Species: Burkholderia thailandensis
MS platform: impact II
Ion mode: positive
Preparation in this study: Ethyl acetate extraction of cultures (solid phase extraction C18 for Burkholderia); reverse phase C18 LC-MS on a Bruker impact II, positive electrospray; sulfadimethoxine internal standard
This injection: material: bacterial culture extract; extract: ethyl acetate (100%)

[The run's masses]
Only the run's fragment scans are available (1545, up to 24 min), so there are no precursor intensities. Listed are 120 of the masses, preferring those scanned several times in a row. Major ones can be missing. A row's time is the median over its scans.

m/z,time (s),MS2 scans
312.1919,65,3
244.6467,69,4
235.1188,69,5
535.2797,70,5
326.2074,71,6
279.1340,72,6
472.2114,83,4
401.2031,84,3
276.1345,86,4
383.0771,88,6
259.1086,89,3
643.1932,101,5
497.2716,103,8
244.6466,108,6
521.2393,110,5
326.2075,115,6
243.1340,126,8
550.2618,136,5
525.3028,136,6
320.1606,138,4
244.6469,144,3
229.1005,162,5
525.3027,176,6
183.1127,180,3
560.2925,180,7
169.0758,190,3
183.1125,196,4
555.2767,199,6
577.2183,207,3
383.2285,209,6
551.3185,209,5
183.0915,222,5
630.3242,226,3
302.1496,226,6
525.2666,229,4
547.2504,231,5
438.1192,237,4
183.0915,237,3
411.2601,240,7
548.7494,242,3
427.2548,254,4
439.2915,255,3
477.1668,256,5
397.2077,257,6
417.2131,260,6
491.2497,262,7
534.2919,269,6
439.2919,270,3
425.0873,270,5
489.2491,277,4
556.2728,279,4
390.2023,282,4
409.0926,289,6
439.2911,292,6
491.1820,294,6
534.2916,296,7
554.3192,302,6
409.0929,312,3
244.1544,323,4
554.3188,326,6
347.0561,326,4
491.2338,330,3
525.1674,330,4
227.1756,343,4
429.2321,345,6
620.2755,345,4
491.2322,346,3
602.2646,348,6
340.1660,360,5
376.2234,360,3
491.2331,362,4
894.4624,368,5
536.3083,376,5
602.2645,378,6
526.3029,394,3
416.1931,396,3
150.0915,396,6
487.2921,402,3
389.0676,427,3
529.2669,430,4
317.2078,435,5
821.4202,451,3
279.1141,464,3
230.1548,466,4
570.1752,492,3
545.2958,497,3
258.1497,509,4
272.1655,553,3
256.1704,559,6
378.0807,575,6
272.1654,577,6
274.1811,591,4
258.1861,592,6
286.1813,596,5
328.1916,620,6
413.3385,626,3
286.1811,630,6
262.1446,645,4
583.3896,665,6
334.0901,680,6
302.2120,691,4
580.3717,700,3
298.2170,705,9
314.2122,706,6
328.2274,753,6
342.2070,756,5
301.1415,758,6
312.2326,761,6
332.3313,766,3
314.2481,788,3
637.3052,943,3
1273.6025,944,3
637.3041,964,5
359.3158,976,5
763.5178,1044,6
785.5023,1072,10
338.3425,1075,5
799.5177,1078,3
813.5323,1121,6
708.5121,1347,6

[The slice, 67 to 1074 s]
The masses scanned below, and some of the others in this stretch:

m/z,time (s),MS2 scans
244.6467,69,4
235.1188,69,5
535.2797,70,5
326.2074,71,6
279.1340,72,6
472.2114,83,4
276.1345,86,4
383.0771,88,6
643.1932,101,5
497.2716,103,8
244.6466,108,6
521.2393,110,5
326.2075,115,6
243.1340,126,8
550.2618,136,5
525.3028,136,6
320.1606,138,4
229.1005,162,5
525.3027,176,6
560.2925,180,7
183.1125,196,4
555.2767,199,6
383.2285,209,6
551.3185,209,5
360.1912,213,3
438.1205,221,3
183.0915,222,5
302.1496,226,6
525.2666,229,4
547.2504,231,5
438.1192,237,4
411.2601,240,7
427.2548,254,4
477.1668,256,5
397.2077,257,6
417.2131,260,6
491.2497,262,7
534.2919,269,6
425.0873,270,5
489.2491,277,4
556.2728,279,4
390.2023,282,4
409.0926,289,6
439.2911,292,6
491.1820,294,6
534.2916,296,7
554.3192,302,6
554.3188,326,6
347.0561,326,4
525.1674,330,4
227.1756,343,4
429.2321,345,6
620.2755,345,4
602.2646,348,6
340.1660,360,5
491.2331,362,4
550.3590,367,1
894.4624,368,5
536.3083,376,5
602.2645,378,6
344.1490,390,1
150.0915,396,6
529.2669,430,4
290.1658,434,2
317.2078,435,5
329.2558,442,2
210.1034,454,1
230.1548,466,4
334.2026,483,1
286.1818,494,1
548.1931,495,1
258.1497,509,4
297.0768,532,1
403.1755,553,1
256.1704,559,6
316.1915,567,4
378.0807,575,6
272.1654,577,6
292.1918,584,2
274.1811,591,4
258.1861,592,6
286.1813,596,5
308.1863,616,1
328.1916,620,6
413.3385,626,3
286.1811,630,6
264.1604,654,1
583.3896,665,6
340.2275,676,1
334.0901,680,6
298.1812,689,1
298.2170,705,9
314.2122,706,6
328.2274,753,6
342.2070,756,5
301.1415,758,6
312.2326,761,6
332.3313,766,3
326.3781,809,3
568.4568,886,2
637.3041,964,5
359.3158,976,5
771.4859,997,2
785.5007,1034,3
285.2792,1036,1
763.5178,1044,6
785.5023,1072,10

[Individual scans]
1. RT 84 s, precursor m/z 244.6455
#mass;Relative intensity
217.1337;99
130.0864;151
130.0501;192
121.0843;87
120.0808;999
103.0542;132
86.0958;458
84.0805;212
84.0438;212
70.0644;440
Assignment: No confident formula. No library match.

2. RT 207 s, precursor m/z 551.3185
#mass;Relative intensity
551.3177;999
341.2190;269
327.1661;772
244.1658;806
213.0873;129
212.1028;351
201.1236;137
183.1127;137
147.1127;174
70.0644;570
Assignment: Assigned product ions: 341.2190 C16H29N4O4+, 327.1661 C14H23N4O5+, 244.1658 C11H22N3O3+, 212.1028 C9H14N3O3+, 147.1127 C6H15N2O2+, 70.0644 C4H8N+. C26H43N6O7+; most likely C26H42N6O7 as [M+H]+. No structure assigned. Confidence 0.87. Class: Polypeptides.

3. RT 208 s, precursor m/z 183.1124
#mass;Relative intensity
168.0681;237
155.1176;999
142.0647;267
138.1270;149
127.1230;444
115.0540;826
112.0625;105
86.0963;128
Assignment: Losses from the precursor: CO to 155.1176. Assigned ions: 155.1176 C8H15N2O+, 127.1230 C7H15N2+. C9H15N2O2+; most likely C9H14N2O2 as [M+H]+. No structure assigned. Confidence 0.77.
Candidates for C9H14N2O2 [M+H]+, with the chance of each: Cyclo(dehydroala-Leu), C=C1NC(=O)C(CC(C)C)NC1=O 0.25 | Brevibactin B, CC=C1NC(=O)C(C(C)C)NC1=O 0.04 | something else 0.71

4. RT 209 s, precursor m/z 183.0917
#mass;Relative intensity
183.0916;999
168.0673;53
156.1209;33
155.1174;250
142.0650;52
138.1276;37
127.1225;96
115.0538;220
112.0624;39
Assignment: Fragment formulas: 142.0650 C10H8N+, 115.0538 C9H7+. Likely Harman, Cc1nccc2c1[nH]c1ccccc12 (C12H10N2, [M+H]+).

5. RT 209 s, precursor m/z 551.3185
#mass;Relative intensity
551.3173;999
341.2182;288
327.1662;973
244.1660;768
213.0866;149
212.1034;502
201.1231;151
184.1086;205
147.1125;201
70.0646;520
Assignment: Fragment formulas: 341.2182 C16H29N4O4+, 327.1662 C14H23N4O5+, 244.1660 C11H22N3O3+, 212.1034 C9H14N3O3+, 184.1086 C8H14N3O2+, 70.0646 C4H8N+. C26H43N6O7+; most likely C26H42N6O7 as [M+H]+. No structure assigned. Confidence 0.87.

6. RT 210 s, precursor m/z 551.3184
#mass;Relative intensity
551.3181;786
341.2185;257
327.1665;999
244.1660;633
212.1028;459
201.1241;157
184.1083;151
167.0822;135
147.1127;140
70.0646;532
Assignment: Fragments: 341.2185 C16H29N4O4+, 327.1665 C14H23N4O5+, 244.1660 C11H22N3O3+, 212.1028 C9H14N3O3+, 201.1241 C9H17N2O3+, 70.0646 C4H8N+. C26H43N6O7+; most likely C26H42N6O7 as [M+H]+. No structure assigned. Confidence 0.87.

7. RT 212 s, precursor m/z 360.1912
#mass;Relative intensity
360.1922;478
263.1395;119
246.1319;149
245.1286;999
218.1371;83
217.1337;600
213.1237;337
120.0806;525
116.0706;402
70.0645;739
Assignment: Assigned ions: 245.1286 C14H17N2O2+, 70.0645 C4H8N+. [M+H]+ of C19H25N3O4; probably Phe-Pro-Pro, NC(Cc1ccccc1)C(=O)N1CCCC1C(=O)N1CCCC1C(=O)O or a near isomer. Confidence 0.75.

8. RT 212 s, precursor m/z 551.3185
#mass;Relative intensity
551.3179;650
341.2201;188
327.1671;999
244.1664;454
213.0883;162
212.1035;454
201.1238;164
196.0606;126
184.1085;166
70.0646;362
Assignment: Assigned product ions: 327.1671 C14H23N4O5+, 212.1035 C9H14N3O3+. C26H43N6O7+; most likely C26H42N6O7 as [M+H]+. No structure assigned. Confidence 0.86.

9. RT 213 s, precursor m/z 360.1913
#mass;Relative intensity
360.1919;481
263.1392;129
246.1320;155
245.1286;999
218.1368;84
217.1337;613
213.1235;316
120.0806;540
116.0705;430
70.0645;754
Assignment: Assigned product ions: 245.1286 C14H17N2O2+, 70.0645 C4H8N+. [M+H]+ of C19H25N3O4; probably Phe-Pro-Pro, NC(Cc1ccccc1)C(=O)N1CCCC1C(=O)N1CCCC1C(=O)O or a near isomer. Confidence 0.75. Class: Polypeptides.

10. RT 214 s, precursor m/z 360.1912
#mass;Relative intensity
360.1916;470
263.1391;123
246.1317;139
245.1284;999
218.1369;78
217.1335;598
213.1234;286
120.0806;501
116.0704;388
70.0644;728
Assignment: Peaks explained: 245.1284 C14H17N2O2+, 217.1335 C13H17N2O+, 120.0806 C8H10N+, 70.0644 C4H8N+. [M+H]+ of C19H25N3O4; probably Phe-Pro-Pro, NC(Cc1ccccc1)C(=O)N1CCCC1C(=O)N1CCCC1C(=O)O or a near isomer. Confidence 0.75.

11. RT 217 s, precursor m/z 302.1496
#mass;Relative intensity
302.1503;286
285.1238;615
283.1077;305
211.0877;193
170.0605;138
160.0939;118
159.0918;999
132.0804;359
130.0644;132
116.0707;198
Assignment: Losses from the precursor: NH3 to 285.1238. Fragment formulas: 285.1238 C16H17N2O3+, 159.0918 C10H11N2+, 132.0804 C9H10N+. [M+H]+ of C16H19N3O3; probably trp-pro, NC(Cc1c[nH]c2ccccc12)C(=O)N1CCCC1C(=O)O or a near isomer. Confidence 0.85.

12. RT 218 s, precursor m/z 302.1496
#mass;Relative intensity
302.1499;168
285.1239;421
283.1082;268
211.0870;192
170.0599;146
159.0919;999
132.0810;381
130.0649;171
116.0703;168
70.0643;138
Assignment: Losses from the precursor: NH3 to 285.1239, C3H9NO2 to 211.0870. Assigned product ions: 285.1239 C16H17N2O3+, 159.0919 C10H11N2+. [M+H]+ of C16H19N3O3; probably trp-pro, NC(Cc1c[nH]c2ccccc12)C(=O)N1CCCC1C(=O)O or a near isomer. Confidence 0.85.

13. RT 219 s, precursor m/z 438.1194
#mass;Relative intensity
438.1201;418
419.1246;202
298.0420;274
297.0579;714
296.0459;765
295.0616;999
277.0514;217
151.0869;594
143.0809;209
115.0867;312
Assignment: C17H26Cl2N3O6+; most likely C17H25Cl2N3O6 as [M+H]+. No structure assigned. This scan alone may not settle the call. Confidence 0.72.

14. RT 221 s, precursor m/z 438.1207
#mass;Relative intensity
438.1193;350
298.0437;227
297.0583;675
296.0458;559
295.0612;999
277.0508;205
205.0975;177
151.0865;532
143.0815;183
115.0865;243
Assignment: Tentative composition C17H26Cl2N3O6+. This scan alone may not settle the call. Confidence 0.73.

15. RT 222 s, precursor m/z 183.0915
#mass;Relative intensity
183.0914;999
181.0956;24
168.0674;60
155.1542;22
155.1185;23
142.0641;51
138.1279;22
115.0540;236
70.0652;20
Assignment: Fragments: 142.0641 C10H8N+, 115.0540 C9H7+. Likely Harman, Cc1nccc2c1[nH]c1ccccc12 (C12H10N2, [M+H]+). Confidence 0.86.
Candidates for C12H10N2 [M+H]+, with the chance of each: Harman, Cc1nccc2c1[nH]c1ccccc12 0.86 | something else 0.14

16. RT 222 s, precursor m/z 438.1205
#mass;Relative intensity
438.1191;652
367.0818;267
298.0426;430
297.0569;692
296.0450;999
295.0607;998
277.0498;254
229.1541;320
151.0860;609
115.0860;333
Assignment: Tentative composition C17H26Cl2N3O6+. This scan alone may not settle the call. Confidence 0.72.

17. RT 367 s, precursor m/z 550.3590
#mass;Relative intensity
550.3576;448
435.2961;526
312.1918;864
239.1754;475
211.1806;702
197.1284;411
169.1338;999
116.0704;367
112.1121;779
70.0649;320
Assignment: Assigned product ions: 312.1918 C15H26N3O4+, 169.1338 C9H17N2O+, 112.1121 C7H14N+. C28H48N5O6+; most likely C28H47N5O6 as [M+H]+. No structure assigned. Confidence 0.96.

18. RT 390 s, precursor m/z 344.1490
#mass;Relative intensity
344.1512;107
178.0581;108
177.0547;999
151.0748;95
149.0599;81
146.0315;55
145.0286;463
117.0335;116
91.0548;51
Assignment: Assigned ions: 177.0547 C10H9O3+, 151.0748 C9H11O2+, 149.0599 C9H9O2+, 145.0286 C9H5O2+, 117.0335 C8H5O+. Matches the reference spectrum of n-feruloyl-3-methoxytyramine. Formula C19H21NO5, ion [M+H]+, structure COc1cc(C=CC(O)=NCCc2ccc(O)c(OC)c2)ccc1O.

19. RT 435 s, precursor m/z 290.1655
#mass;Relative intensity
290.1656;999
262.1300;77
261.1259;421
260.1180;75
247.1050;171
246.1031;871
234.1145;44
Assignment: Fragment formulas: 260.1180 C17H14N3+, 246.1031 C16H12N3+. C19H20N3+; most likely C19H19N3 as [M+H]+. No structure assigned. Confidence 0.88.

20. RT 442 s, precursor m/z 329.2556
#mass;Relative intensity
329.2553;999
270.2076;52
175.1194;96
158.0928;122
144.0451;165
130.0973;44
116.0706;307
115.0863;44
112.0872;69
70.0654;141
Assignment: Fragments: 144.0451 C9H6NO+, 116.0706 C5H10NO2+, 70.0654 C4H8N+. C16H33N4O3+; most likely C16H32N4O3 as [M+H]+. No structure assigned. Confidence 0.96.

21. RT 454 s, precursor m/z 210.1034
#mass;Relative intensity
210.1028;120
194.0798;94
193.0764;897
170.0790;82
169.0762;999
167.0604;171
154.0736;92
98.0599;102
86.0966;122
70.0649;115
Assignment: Fragments: 193.0764 C13H9N2+, 169.0762 C11H9N2+, 167.0604 C11H7N2+. Composition C13H12N3+; not identified further. Confidence 1.00.

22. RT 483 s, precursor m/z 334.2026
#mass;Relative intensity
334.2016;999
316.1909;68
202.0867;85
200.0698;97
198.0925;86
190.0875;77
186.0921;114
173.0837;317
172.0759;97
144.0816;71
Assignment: Assigned ions: 186.0921 C12H12NO+, 172.0759 C11H10NO+. C19H28NO4+; most likely C19H27NO4 as [M+H]+. No structure assigned. Confidence 0.76.

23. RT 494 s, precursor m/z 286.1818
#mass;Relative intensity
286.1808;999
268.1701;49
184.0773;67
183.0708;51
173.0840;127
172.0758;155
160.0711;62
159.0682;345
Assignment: Fragments: 268.1701 C18H22NO+, 172.0758 C11H10NO+. C18H24NO2+; most likely C18H23NO2 as [M+H]+. No structure assigned. Confidence 1.00.
Candidates for C18H23NO2 [M+H]+, with the chance of each: CCCCCCC(=O)CCc1cc(=O)c2ccccc2[nH]1 (in silico) 0.15 | 3-methyl-2-octanoyl-1H-quinolin-4-one, CCCCCCCC(=O)c1[nH]c2ccccc2c(=O)c1C 0.06 | CC(=O)CCCCCCCc1cc(=O)c2ccccc2[nH]1 0.03 | something else 0.76

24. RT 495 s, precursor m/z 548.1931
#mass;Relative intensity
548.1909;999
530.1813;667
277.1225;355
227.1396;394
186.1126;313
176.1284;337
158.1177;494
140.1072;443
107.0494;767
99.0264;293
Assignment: Fragment formulas: 530.1813 C23H36N3O5S3+, 227.1396 C11H19N2O3+, 176.1284 C8H18NO3+, 158.1177 C8H16NO2+, 140.1072 C8H14NO+, 107.0494 C7H7O+. C23H38N3O6S3+; most likely C23H37N3O6S3 as [M+H]+. No structure assigned. Confidence 0.98.

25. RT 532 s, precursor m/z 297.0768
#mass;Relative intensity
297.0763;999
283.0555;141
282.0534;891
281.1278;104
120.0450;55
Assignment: Tentative composition C17H13O5+. Confidence 0.68.

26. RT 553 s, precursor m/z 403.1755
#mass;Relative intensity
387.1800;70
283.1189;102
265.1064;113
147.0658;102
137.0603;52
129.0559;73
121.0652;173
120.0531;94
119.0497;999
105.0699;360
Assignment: Assigned ions: 265.1064 C14H17O5+, 121.0652 C8H9O+, 119.0497 C8H7O+, 105.0699 C8H9+. C22H27O7+; most likely C22H26O7 as [M+H]+. No structure assigned. Confidence 0.96.
Candidates for C22H26O7 [M+H]+, with the chance of each: Cc1ccc(C2OC3COC(c4ccc(CO)cc4)OC3C(C(O)CO)O2)cc1 (in silico) 0.06 | Cc1ccc(C2OCC3OC(c4ccc(CO)cc4)OC(C(O)CO)C3O2)cc1 (in silico) 0.04 | Cc1ccc(C(=O)OCC(O)C(O)C(O)C2COC(c3ccc(C)cc3)O2)cc1 (in silico) 0.04 | something else 0.86

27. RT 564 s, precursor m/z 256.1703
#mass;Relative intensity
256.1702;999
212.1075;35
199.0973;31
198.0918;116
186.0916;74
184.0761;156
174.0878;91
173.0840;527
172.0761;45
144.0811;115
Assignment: Assigned ions: 198.0918 C13H12NO+, 184.0761 C12H10NO+. Composition C17H22NO+; not identified further. Confidence 1.00.

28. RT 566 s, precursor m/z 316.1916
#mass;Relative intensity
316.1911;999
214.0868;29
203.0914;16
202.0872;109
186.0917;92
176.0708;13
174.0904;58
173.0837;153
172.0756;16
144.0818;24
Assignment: Assigned ions: 202.0872 C12H12NO2+, 186.0917 C12H12NO+, 174.0904 C11H12NO+, 172.0756 C11H10NO+, 144.0818 C10H10N+. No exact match. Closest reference: HMHQ, CCCCCCCc1[nH]c2ccccc2c(=O)c1C ([M+H]+ 258.1852), shifted by +58.0055 (+C2H2O2). Likely C19H25NO3, observed as [M+H]+. The formula is firmer than the structure.

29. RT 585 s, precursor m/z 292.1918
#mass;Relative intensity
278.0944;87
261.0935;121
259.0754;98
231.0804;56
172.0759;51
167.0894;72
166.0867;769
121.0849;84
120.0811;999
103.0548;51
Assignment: Diagnostic: 120.0811 phenylalanine immonium. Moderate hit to Phe-C8:0, CCCCCCCC(=O)NC(Cc1ccccc1)C(=O)O; C17H25NO3 as [M+H]+. The formula is firmer than the structure.

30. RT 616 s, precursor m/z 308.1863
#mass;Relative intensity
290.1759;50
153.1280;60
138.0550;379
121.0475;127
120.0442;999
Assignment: Fragments: 290.1759 C17H24NO3+, 153.1280 C10H17O+, 138.0550 C7H8NO2+, 120.0442 C7H6NO+. C17H26NO4+; most likely C17H25NO4 as [M+H]+. No structure assigned. Confidence 0.78.

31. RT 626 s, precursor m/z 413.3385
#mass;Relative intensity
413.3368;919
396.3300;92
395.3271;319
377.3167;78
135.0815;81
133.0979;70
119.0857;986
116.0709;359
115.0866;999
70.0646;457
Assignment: Peaks explained: 119.0857 C9H11+, 115.0866 C5H11N2O+. C23H45N2O4+; most likely C23H44N2O4 as [M+H]+. No structure assigned. Confidence 0.97. Class: Carboxylic acids and derivatives.

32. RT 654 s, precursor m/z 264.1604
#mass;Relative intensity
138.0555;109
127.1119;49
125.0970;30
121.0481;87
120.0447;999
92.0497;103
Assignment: C15H22NO3+; most likely C15H21NO3 as [M+H]+. No structure assigned. Confidence 0.98.
Candidates for C15H21NO3 [M+H]+, with the chance of each: N-octanoylanthranilic acid, CCCCCCCC(=O)Nc1ccccc1C(=O)O 0.35 | octanoyl 2-aminobenzoate, CCCCCCCC(=O)OC(=O)c1ccccc1N 0.07 | something else 0.58

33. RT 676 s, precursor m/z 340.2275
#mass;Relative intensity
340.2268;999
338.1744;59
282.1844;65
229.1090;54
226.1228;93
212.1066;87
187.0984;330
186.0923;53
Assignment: C22H30NO2+; most likely C22H29NO2 as [M+H]+. No structure assigned. Confidence 0.92. Class: Quinolines and derivatives.

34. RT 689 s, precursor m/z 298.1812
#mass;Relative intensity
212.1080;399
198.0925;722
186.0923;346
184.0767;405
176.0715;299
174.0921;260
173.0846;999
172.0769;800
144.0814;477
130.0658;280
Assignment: Formula candidates: C19H24NO2+, score 0.89. Top candidate: [M+H]+ of C19H23NO2. Assuming C19H24NO2+: peaks explained: 198.0925 C13H12NO+, 172.0769 C11H10NO+, 144.0814 C10H10N+. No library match.

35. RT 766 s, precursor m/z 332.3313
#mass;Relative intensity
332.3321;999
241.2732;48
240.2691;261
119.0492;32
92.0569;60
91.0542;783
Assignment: Fragment formulas: 240.2691 C16H34N+, 91.0542 C7H7+. [M]+ of C23H42N: Benzyl-dimethyl-tetradecylammonium, CCCCCCCCCCCCCC[N+](C)(C)Cc1ccccc1, or an isomer much like it. Confidence 0.94.

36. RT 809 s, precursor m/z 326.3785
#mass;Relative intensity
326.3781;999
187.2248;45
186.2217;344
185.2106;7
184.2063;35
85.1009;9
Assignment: Fragment formulas: 186.2217 C12H28N+, 184.2063 C12H26N+. [M]+ of C22H48N: Didecyl-dimethylammonium, CCCCCCCCCC[N+](C)(C)CCCCCCCCCC, or an isomer much like it. Confidence 0.96.

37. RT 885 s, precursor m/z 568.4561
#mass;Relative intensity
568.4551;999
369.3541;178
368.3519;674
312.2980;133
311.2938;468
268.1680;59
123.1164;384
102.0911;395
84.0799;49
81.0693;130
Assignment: Assigned product ions: 368.3519 C23H46NO2+, 311.2938 C20H39O2+. C33H62NO6+; most likely C33H61NO6 as [M+H]+. No structure assigned. Confidence 0.96.
Candidates for C33H61NO6 [M+H]+, with the chance of each: CCCCCCCCCCCCCCCCCC(=O)OCCN1C(C)(C)CC(OC(=O)CCC(=O)O)CC1(C)C (in silico) 0.22 | something else 0.78

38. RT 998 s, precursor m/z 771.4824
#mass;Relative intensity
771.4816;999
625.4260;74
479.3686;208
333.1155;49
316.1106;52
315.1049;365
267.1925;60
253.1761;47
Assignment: Losses from the precursor: C6H10O4 to 625.4260. C39H72NaO13+; most likely C39H72O13 as [M+Na]+. No structure assigned. This scan alone may not settle the call. Confidence 0.77.
Candidates for C39H72O13 [M+Na]+, with the chance of each: CCCCCCCCCCCC(CC(=O)OC(CCCCCCCCCC)CC(=O)O)OC1OC(C)C(O)C(O)C1OC1OC(C)C(O)C(O)C1O (in silico) 0.10 | CCCCCCCCCCCC(CC(=O)O)OC(=O)CC(CCCCCCCCCC)OC1OC(C)C(O)C(O)C1OC1OC(C)C(O)C(O)C1O (in silico) 0.03 | something else 0.87

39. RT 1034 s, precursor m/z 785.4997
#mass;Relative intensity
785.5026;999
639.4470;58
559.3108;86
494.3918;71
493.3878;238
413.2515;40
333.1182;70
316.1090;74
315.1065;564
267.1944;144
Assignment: [M+Na]+ of C40H74O13; probably CCCCCCCCCCCC(CC(=O)O)OC(=O)CC(CCCCCCCCCCC)OC1OC(C)C(O)C(O)C1OC1OC(C)C(O)C(O)C1O or a near isomer. Confidence 0.72. Class: Fatty Acyls.

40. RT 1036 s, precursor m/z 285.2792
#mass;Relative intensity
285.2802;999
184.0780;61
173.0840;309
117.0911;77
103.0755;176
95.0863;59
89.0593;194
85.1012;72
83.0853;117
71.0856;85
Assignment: Fragments: 103.0755 C5H11O2+, 83.0853 C6H11+, 71.0856 C5H11+. Composition C18H37O2+; not identified further. Confidence 1.00.

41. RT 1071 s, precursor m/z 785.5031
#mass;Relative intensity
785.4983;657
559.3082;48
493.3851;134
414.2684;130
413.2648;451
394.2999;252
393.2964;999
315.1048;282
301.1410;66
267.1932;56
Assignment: Fragment formulas: 393.2964 C22H42NaO4+, 315.1048 C12H20NaO8+, 267.1932 C14H28NaO3+. C40H74NaO13+; most likely C40H74O13 as [M+Na]+. No structure assigned. Confidence 0.99.
Candidates for C40H74O13 [M+Na]+, with the chance of each: CCCCCCCCCCCC(CC(=O)O)OC(=O)CC(CCCCCCCCCCC)OC1OC(C)C(O)C(O)C1OC1OC(C)C(O)C(O)C1O 0.31 | CCCCCCCCCCCC(O)CC(=O)C(C(=O)O)(C(O)CCCCCCCCCCC)C1OC(C)C(O)C(O)C1OC1OC(C)C(O)C(O)C1O 0.03 | something else 0.66

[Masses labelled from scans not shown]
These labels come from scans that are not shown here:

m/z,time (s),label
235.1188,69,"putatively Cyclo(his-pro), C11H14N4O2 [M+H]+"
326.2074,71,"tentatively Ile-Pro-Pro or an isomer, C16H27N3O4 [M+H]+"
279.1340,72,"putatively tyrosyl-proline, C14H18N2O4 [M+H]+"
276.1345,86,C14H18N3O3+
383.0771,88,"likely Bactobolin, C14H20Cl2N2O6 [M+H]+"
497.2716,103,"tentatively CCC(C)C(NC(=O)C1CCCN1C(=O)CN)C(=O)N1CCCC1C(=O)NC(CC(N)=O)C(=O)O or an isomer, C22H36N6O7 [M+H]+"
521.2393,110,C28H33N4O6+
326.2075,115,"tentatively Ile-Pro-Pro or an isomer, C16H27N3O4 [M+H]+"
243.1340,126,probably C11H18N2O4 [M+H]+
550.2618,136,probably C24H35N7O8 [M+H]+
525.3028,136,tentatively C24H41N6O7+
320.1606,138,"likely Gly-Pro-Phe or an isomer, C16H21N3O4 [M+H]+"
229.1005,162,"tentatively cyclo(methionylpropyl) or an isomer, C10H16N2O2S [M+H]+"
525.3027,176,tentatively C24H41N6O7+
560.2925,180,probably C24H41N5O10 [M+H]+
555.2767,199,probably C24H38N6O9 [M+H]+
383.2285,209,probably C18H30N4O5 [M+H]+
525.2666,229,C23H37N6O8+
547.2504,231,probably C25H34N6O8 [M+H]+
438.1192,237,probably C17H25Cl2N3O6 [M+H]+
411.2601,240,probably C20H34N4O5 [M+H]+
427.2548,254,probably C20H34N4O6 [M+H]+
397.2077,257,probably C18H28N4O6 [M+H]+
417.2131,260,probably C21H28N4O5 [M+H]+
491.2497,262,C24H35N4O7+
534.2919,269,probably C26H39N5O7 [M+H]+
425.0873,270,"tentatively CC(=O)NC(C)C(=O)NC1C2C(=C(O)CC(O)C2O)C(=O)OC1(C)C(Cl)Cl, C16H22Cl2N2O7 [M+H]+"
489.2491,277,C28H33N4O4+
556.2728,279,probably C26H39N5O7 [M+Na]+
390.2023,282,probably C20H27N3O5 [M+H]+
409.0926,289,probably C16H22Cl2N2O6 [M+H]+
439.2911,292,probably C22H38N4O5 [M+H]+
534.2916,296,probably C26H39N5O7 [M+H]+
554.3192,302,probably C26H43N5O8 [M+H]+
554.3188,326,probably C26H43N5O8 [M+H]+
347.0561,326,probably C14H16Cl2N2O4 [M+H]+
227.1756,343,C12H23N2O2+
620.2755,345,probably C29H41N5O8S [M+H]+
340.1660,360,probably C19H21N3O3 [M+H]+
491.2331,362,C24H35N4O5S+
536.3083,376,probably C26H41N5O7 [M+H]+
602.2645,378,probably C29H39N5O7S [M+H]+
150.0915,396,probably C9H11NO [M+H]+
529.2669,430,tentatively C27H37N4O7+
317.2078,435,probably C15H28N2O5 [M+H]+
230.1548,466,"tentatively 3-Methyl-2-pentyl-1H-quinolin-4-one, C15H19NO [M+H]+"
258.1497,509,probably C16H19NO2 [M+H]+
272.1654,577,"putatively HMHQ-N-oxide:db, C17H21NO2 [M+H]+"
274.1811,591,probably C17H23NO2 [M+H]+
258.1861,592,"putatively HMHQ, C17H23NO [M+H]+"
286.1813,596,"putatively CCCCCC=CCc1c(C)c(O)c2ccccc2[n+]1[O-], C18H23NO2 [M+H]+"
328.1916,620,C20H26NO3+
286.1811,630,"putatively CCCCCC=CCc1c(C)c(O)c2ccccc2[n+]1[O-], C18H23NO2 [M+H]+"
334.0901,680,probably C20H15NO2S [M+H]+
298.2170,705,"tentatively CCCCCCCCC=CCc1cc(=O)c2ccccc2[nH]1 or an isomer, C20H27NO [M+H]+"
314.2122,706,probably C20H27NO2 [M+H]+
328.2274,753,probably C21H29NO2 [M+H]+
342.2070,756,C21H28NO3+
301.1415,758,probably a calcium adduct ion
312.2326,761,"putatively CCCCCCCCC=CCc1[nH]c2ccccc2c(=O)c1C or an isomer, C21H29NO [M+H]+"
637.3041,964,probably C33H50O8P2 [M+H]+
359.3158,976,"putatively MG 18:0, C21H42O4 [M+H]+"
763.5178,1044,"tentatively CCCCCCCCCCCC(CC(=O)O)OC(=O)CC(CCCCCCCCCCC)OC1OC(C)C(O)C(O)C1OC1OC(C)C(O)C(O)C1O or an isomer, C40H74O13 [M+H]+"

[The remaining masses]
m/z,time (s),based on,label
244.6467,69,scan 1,unknown
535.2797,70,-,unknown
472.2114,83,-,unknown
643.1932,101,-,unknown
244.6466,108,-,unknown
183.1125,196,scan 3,probably C9H14N2O2 [M+H]+
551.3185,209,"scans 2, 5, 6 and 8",probably C26H42N6O7 [M+H]+
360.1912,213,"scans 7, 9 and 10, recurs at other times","likely Phe-Pro-Pro or an isomer, C19H25N3O4 [M+H]+ (perhaps background, or a peak's tail)"
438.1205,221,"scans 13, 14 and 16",probably C17H25Cl2N3O6 [M+H]+
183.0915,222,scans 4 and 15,"likely Harman, C12H10N2 [M+H]+"
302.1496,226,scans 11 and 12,"likely trp-pro or an isomer, C16H19N3O3 [M+H]+"
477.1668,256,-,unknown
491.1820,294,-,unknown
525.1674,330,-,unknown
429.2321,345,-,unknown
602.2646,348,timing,probably [M+H-H2O]+ of the molecule that gives 620.2755 (C29H41N5O8S)
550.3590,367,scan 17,probably C28H47N5O6 [M+H]+
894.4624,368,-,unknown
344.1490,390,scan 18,"putatively n-feruloyl-3-methoxytyramine, C19H21NO5 [M+H]+"
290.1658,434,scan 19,probably C19H19N3 [M+H]+
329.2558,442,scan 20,probably C16H32N4O3 [M+H]+
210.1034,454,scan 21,C13H12N3+
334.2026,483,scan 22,probably C19H27NO4 [M+H]+
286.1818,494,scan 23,probably C18H23NO2 [M+H]+
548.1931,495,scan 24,probably C23H37N3O6S3 [M+H]+
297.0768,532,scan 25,tentatively C17H13O5+
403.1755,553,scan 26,probably C22H26O7 [M+H]+
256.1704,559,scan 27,C17H22NO+
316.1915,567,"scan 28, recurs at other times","probably C19H25NO3 [M+H]+ (perhaps background, or a peak's tail)"
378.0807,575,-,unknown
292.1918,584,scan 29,"tentatively Phe-C8:0 or an isomer, C17H25NO3 [M+H]+"
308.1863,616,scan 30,probably C17H25NO4 [M+H]+
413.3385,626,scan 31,probably C23H44N2O4 [M+H]+
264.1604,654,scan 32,probably C15H21NO3 [M+H]+
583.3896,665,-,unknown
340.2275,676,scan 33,probably C22H29NO2 [M+H]+
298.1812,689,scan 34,unknown
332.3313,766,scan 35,"Benzyl-dimethyl-tetradecylammonium or an isomer, C23H42N [M]+, usually a lab contaminant"
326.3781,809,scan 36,"Didecyl-dimethylammonium or an isomer, C22H48N [M]+, usually a lab contaminant"
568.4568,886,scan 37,probably C33H61NO6 [M+H]+
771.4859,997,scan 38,probably C39H72O13 [M+Na]+
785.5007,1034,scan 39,"likely CCCCCCCCCCCC(CC(=O)O)OC(=O)CC(CCCCCCCCCCC)OC1OC(C)C(O)C(O)C1OC1OC(C)C(O)C(O)C1O or an isomer, C40H74O13 [M+Na]+"
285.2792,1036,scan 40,C18H37O2+
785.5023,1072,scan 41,probably C40H74O13 [M+Na]+

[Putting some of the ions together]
- At 345 s, 2 masses probably come from one molecule, C29H41N5O8S: 620.2755 [M+H]+ and 602.2646 [M+H-H2O]+.